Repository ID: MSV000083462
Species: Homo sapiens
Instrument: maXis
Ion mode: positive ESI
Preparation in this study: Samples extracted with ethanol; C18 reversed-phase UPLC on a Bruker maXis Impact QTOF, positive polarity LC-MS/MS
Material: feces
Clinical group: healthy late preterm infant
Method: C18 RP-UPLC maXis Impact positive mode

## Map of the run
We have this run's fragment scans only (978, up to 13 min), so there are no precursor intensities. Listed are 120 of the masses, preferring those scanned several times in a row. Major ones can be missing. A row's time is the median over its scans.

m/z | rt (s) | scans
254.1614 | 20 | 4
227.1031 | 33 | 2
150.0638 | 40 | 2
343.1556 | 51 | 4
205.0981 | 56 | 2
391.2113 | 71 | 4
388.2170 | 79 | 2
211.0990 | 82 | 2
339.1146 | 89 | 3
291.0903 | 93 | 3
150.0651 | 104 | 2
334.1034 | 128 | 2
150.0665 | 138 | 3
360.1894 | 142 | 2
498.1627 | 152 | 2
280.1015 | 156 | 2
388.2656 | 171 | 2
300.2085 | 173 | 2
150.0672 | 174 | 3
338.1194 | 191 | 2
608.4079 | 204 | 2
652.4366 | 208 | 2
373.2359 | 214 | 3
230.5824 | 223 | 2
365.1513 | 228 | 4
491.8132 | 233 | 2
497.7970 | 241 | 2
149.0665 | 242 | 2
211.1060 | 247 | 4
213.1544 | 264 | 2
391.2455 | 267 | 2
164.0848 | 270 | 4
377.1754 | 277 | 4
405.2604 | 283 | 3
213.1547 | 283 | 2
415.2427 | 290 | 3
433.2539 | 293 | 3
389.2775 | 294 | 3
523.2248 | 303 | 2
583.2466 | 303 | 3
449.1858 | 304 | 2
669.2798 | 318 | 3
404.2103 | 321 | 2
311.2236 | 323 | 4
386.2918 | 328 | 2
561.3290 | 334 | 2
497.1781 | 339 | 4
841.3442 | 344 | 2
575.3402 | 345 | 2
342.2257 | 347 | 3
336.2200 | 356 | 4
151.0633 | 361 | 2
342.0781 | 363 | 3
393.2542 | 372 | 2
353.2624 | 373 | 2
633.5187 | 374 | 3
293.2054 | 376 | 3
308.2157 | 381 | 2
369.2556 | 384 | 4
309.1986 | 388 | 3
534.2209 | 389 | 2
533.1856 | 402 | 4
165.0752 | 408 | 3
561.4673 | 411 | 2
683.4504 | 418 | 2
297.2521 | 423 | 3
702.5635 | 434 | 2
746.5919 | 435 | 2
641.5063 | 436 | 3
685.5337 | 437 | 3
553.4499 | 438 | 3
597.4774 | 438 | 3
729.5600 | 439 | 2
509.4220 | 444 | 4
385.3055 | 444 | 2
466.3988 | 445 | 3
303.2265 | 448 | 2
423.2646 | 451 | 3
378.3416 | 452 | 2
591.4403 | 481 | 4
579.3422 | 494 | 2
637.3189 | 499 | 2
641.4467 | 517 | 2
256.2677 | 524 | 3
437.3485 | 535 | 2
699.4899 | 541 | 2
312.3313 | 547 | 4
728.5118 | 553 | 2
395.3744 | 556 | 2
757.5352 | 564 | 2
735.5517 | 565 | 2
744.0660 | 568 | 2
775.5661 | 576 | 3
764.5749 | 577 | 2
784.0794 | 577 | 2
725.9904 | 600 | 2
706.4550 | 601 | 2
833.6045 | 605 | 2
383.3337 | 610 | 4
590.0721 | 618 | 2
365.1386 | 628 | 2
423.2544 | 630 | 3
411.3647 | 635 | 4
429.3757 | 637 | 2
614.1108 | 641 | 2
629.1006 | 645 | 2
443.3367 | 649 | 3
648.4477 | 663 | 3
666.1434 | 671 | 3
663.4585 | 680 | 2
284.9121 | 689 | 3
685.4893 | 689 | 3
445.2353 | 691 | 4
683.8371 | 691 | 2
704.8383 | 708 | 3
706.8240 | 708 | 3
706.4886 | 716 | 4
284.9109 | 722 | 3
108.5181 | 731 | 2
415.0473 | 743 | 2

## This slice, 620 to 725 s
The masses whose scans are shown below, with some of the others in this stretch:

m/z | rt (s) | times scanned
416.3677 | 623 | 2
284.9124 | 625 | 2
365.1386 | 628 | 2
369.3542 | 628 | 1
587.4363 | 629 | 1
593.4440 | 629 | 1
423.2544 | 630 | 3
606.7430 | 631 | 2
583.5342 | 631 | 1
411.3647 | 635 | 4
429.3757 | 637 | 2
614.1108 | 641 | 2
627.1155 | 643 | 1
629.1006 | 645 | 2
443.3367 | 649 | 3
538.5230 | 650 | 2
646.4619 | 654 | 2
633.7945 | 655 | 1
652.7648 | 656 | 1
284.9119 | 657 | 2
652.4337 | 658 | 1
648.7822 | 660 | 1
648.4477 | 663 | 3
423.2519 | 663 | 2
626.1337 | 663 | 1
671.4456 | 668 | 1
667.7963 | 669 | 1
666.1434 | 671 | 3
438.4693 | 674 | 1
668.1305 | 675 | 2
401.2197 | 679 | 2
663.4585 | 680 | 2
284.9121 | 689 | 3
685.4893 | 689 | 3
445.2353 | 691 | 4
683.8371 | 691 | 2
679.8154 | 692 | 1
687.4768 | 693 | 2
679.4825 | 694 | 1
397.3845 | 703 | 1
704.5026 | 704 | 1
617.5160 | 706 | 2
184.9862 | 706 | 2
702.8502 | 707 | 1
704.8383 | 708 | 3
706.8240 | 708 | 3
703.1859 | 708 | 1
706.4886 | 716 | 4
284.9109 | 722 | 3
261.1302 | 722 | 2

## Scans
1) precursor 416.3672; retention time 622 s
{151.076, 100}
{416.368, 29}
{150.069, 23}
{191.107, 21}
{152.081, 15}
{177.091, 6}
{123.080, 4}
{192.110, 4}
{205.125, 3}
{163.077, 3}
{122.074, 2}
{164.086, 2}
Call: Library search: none. Candidate ion formulas, none certain: C24H51NO2P+, score 0.31.

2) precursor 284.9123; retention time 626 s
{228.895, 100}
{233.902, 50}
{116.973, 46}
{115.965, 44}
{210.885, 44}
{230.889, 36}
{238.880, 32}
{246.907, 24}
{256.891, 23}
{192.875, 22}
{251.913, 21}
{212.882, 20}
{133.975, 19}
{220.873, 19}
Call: Reads as inorganic or metal-containing ion. (p = 0.80)

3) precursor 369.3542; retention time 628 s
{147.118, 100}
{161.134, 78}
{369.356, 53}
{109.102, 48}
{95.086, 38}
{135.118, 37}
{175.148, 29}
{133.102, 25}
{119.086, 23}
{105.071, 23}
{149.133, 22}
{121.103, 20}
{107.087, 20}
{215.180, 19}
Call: The ion is C27H45+. (p = 0.95). Class: Steroids and steroid derivatives. A better scan would help confirm this.
Annotated peaks:
- 95.086 C7H11+
- 105.071 C8H9+
- 107.087 C8H11+
- 109.102 C8H13+
- 119.086 C9H11+
- 121.103 C9H13+
- 133.102 C10H13+
- 135.118 C10H15+
- 147.118 C11H15+
- 149.133 C11H17+
- 161.134 C12H17+
- 175.148 C13H19+
- 215.180 C16H23+
- 369.356 precursor

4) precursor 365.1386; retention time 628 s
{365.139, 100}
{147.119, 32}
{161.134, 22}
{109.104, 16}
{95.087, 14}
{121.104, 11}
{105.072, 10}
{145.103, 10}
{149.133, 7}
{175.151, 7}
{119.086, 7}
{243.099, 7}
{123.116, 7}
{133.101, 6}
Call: Best ion formula, uncertain: C20H22NaO5+. A better scan would help confirm this. (p = 0.77).
Annotated peaks:
- 95.087 C7H11+
- 105.072 C8H9+
- 119.086 C9H11+
- 121.104 C9H13+
- 145.103 C11H13+
- 147.119 C11H15+
- 161.134 C12H17+
- 175.151 C13H19+
- 243.099 C13H16NaO3+
- 365.139 precursor

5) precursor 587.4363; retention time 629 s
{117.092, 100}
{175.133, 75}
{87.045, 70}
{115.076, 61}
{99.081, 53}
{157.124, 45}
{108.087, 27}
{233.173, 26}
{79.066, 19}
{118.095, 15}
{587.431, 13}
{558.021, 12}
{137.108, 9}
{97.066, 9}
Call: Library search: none. No confident formula. Fragments with one fitting formula: 87.045 C4H7O2+.

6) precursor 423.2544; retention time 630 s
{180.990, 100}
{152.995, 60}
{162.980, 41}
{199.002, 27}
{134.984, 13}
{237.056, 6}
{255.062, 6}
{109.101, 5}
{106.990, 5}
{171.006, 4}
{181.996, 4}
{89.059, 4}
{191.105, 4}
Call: Likely formula C20H39O7P ([M+H]+, ion C20H40O7P+). A better scan would help confirm this. (p = 0.80).
Possible structures for C20H39O7P [M+H]+ (probability):
- 0.26 dibutyl 2-dibutoxyphosphorylbutanedioate, CCCCOC(=O)CC(C(=O)OCCCC)P(=O)(OCCCC)OCCCC
- 0.10 (1,4-dioctoxy-1,4-dioxobutan-2-yl)phosphonic acid, CCCCCCCCOC(=O)CC(C(=O)OCCCCCCCC)P(=O)(O)O
- 0.64 something else
Annotated peaks:
- 106.990 C2H4O3P+
- 109.101 C8H13+
- 134.984 C3H4O4P+
- 152.995 C3H6O5P+
- 162.980 C4H4O5P+
- 171.006 C3H8O6P+
- 180.990 C4H6O6P+
- 237.056 C8H14O6P+
- 255.062 C8H16O7P+

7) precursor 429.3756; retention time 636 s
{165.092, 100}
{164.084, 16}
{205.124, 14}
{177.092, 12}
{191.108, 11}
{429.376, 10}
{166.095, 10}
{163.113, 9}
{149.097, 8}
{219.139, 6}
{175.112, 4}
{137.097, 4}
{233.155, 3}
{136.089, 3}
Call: Likely formula C29H48O2 ([M+H]+, ion C29H49O2+). (p = 0.74). Class: Prenol lipids.
Annotated peaks:
- 149.097 C10H13O+
- 163.113 C11H15O+
- 165.092 C10H13O2+
- 177.092 C11H13O2+
- 191.108 C12H15O2+
- 205.124 C13H17O2+
- 219.139 C14H19O2+
- 429.376 precursor

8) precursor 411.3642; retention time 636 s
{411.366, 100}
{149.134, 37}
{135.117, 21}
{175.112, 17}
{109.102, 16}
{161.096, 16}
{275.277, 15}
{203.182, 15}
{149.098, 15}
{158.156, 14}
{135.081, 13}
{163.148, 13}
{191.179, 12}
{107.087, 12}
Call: Best ion formula, uncertain: C29H47O+. (p = 0.80).
Annotated peaks:
- 107.087 C8H11+
- 109.102 C8H13+
- 135.081 C9H11O+
- 135.117 C10H15+
- 149.098 C10H13O+
- 149.134 C11H17+
- 161.096 C11H13O+
- 163.148 C12H19+
- 175.112 C12H15O+
- 191.179 C14H23+
- 203.182 C15H23+
- 275.277 C20H35+
- 411.366 precursor

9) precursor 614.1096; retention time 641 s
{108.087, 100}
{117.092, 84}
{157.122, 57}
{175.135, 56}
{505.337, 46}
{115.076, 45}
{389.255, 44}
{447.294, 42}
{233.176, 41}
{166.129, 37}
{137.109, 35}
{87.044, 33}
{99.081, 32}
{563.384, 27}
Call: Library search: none. No confident formula. Fragments with one fitting formula: 87.044 C4H7O2+.

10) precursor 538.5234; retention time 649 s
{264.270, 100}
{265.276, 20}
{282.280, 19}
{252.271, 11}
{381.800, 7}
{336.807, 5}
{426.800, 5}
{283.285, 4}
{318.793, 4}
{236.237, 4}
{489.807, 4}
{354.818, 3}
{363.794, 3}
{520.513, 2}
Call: Likely the lipid Cer 34:1;O2 (C34H67NO3, [M+H]+). (p = 0.76).
Annotated peaks:
- 252.271 C17H34N+
- 264.270 C18H34N+
- 282.280 C18H36NO+

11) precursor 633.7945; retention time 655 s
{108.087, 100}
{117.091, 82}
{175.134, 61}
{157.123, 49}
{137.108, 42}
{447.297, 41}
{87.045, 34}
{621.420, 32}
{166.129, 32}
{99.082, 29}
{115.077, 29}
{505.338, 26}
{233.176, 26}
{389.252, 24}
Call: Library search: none. No confident formula. Fragments with one fitting formula: 87.045 C4H7O2+.

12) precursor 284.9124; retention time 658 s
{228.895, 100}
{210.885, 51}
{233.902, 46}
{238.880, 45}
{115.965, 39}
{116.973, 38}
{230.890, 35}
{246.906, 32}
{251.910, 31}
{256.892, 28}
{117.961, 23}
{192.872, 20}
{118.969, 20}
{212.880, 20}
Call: Reads as inorganic or metal-containing ion. (p = 0.80)

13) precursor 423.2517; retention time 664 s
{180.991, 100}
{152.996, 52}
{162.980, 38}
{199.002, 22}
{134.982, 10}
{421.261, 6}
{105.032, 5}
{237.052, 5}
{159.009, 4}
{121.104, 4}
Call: [M+H]+ of C20H39O7P; best candidate, uncertain: dibutyl 2-dibutoxyphosphorylbutanedioate, CCCCOC(=O)CC(C(=O)OCCCC)P(=O)(OCCCC)OCCCC. A better scan would help confirm this. (p = 0.56).
Possible structures for C20H39O7P [M+H]+ (probability):
- 0.56 dibutyl 2-dibutoxyphosphorylbutanedioate, CCCCOC(=O)CC(C(=O)OCCCC)P(=O)(OCCCC)OCCCC
- 0.44 something else
Annotated peaks:
- 105.032 C7H5O+
- 152.996 C3H6O5P+
- 162.980 C4H4O5P+
- 180.991 C4H6O6P+
- 237.052 C8H14O6P+

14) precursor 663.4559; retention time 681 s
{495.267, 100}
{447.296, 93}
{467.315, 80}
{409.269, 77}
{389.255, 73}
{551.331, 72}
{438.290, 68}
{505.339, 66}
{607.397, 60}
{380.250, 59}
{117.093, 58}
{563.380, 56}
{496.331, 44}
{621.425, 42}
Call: Best ion formula, uncertain: C42H64O4P+. A better scan would help confirm this.

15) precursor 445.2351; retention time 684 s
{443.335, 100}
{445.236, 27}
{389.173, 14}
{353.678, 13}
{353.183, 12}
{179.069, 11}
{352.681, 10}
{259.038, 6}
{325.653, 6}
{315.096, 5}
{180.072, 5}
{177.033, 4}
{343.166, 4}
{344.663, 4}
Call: Best ion formula, uncertain: C20H39NaO7P+. Much of the strong signal is not assigned to this ion.

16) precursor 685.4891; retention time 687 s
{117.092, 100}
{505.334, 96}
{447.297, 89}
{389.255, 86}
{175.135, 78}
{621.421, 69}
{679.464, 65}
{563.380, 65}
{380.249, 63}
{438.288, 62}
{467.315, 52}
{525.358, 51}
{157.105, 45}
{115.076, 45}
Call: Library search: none. No confident formula.

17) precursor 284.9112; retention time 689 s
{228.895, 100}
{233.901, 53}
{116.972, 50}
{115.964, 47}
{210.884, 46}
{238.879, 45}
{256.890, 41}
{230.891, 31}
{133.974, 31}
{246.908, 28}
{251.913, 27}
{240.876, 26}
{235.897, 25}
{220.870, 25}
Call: Reads as inorganic or metal-containing ion. (p = 0.80)

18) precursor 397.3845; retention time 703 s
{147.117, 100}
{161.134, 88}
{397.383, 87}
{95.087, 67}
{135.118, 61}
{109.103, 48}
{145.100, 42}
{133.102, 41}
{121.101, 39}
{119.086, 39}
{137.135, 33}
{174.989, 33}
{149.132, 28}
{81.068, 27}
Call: Best ion formula, uncertain: C29H49+. A better scan would help confirm this. (p = 0.84).
Annotated peaks:
- 95.087 C7H11+
- 109.103 C8H13+
- 119.086 C9H11+
- 121.101 C9H13+
- 133.102 C10H13+
- 135.118 C10H15+
- 137.135 C10H17+
- 145.100 C11H13+
- 147.117 C11H15+
- 149.132 C11H17+
- 161.134 C12H17+
- 397.383 precursor

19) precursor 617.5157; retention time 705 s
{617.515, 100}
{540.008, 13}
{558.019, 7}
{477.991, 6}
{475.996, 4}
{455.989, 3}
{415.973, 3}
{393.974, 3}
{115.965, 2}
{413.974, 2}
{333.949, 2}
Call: Best ion formula, uncertain: C37H70NaO5+. This ion alone may not settle the call.

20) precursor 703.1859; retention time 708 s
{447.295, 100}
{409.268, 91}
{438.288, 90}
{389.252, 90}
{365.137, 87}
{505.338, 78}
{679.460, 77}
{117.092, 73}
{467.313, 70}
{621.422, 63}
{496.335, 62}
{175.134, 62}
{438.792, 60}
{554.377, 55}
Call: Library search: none. No confident formula.

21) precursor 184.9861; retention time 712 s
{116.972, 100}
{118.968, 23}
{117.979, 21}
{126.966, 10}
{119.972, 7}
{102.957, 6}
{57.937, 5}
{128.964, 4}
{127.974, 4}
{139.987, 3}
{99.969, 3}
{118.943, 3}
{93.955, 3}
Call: Reads as inorganic or metal-containing ion. (p = 0.80)

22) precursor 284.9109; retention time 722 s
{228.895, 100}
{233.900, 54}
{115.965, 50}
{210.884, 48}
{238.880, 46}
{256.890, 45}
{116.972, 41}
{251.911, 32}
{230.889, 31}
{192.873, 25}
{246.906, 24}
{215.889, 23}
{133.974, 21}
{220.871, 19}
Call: Reads as inorganic or metal-containing ion. (p = 0.80)

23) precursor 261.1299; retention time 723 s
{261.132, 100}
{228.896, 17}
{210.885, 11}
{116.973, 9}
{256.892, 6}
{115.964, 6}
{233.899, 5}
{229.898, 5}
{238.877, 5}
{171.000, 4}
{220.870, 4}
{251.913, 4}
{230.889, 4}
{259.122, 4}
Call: Reads as inorganic or metal-containing ion. (p = 0.80)

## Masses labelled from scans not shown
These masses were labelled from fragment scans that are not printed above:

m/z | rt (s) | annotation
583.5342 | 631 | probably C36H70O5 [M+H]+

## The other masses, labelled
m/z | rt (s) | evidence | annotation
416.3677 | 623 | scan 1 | no label
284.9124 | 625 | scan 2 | probably an inorganic or metal-containing ion
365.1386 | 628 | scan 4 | tentatively C20H22NaO5+
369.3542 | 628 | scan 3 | probably C27H45+
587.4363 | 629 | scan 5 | no label
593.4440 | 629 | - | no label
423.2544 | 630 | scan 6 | probably C20H39O7P [M+H]+
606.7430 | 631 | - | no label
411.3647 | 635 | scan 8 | tentatively C29H47O+
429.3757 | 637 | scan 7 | probably C29H48O2 [M+H]+
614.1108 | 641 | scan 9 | no label
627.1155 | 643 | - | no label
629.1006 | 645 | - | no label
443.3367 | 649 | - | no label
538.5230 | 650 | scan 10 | likely Cer 34:1;O2, C34H67NO3 [M+H]+
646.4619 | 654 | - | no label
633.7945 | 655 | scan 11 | no label
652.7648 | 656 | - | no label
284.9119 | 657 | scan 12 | probably an inorganic or metal-containing ion
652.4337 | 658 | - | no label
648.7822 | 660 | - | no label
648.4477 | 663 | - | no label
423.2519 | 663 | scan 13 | tentatively dibutyl 2-dibutoxyphosphorylbutanedioate, C20H39O7P [M+H]+, usually a lab contaminant
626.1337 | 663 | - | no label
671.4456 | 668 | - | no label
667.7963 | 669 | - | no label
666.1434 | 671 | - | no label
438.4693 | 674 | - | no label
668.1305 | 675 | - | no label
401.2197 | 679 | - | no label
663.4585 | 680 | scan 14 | tentatively C42H64O4P+
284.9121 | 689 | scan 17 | probably an inorganic or metal-containing ion
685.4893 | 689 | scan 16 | no label
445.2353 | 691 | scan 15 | tentatively C20H39NaO7P+ (the spectrum may be mixed)
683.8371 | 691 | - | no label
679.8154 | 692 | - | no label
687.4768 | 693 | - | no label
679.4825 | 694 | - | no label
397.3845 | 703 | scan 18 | tentatively C29H49+
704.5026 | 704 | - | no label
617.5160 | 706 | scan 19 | tentatively C37H70NaO5+
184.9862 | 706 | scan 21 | probably an inorganic or metal-containing ion
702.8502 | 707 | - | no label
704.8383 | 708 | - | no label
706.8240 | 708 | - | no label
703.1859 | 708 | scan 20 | no label
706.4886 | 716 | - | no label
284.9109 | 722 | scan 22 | probably an inorganic or metal-containing ion
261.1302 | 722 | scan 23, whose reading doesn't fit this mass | no label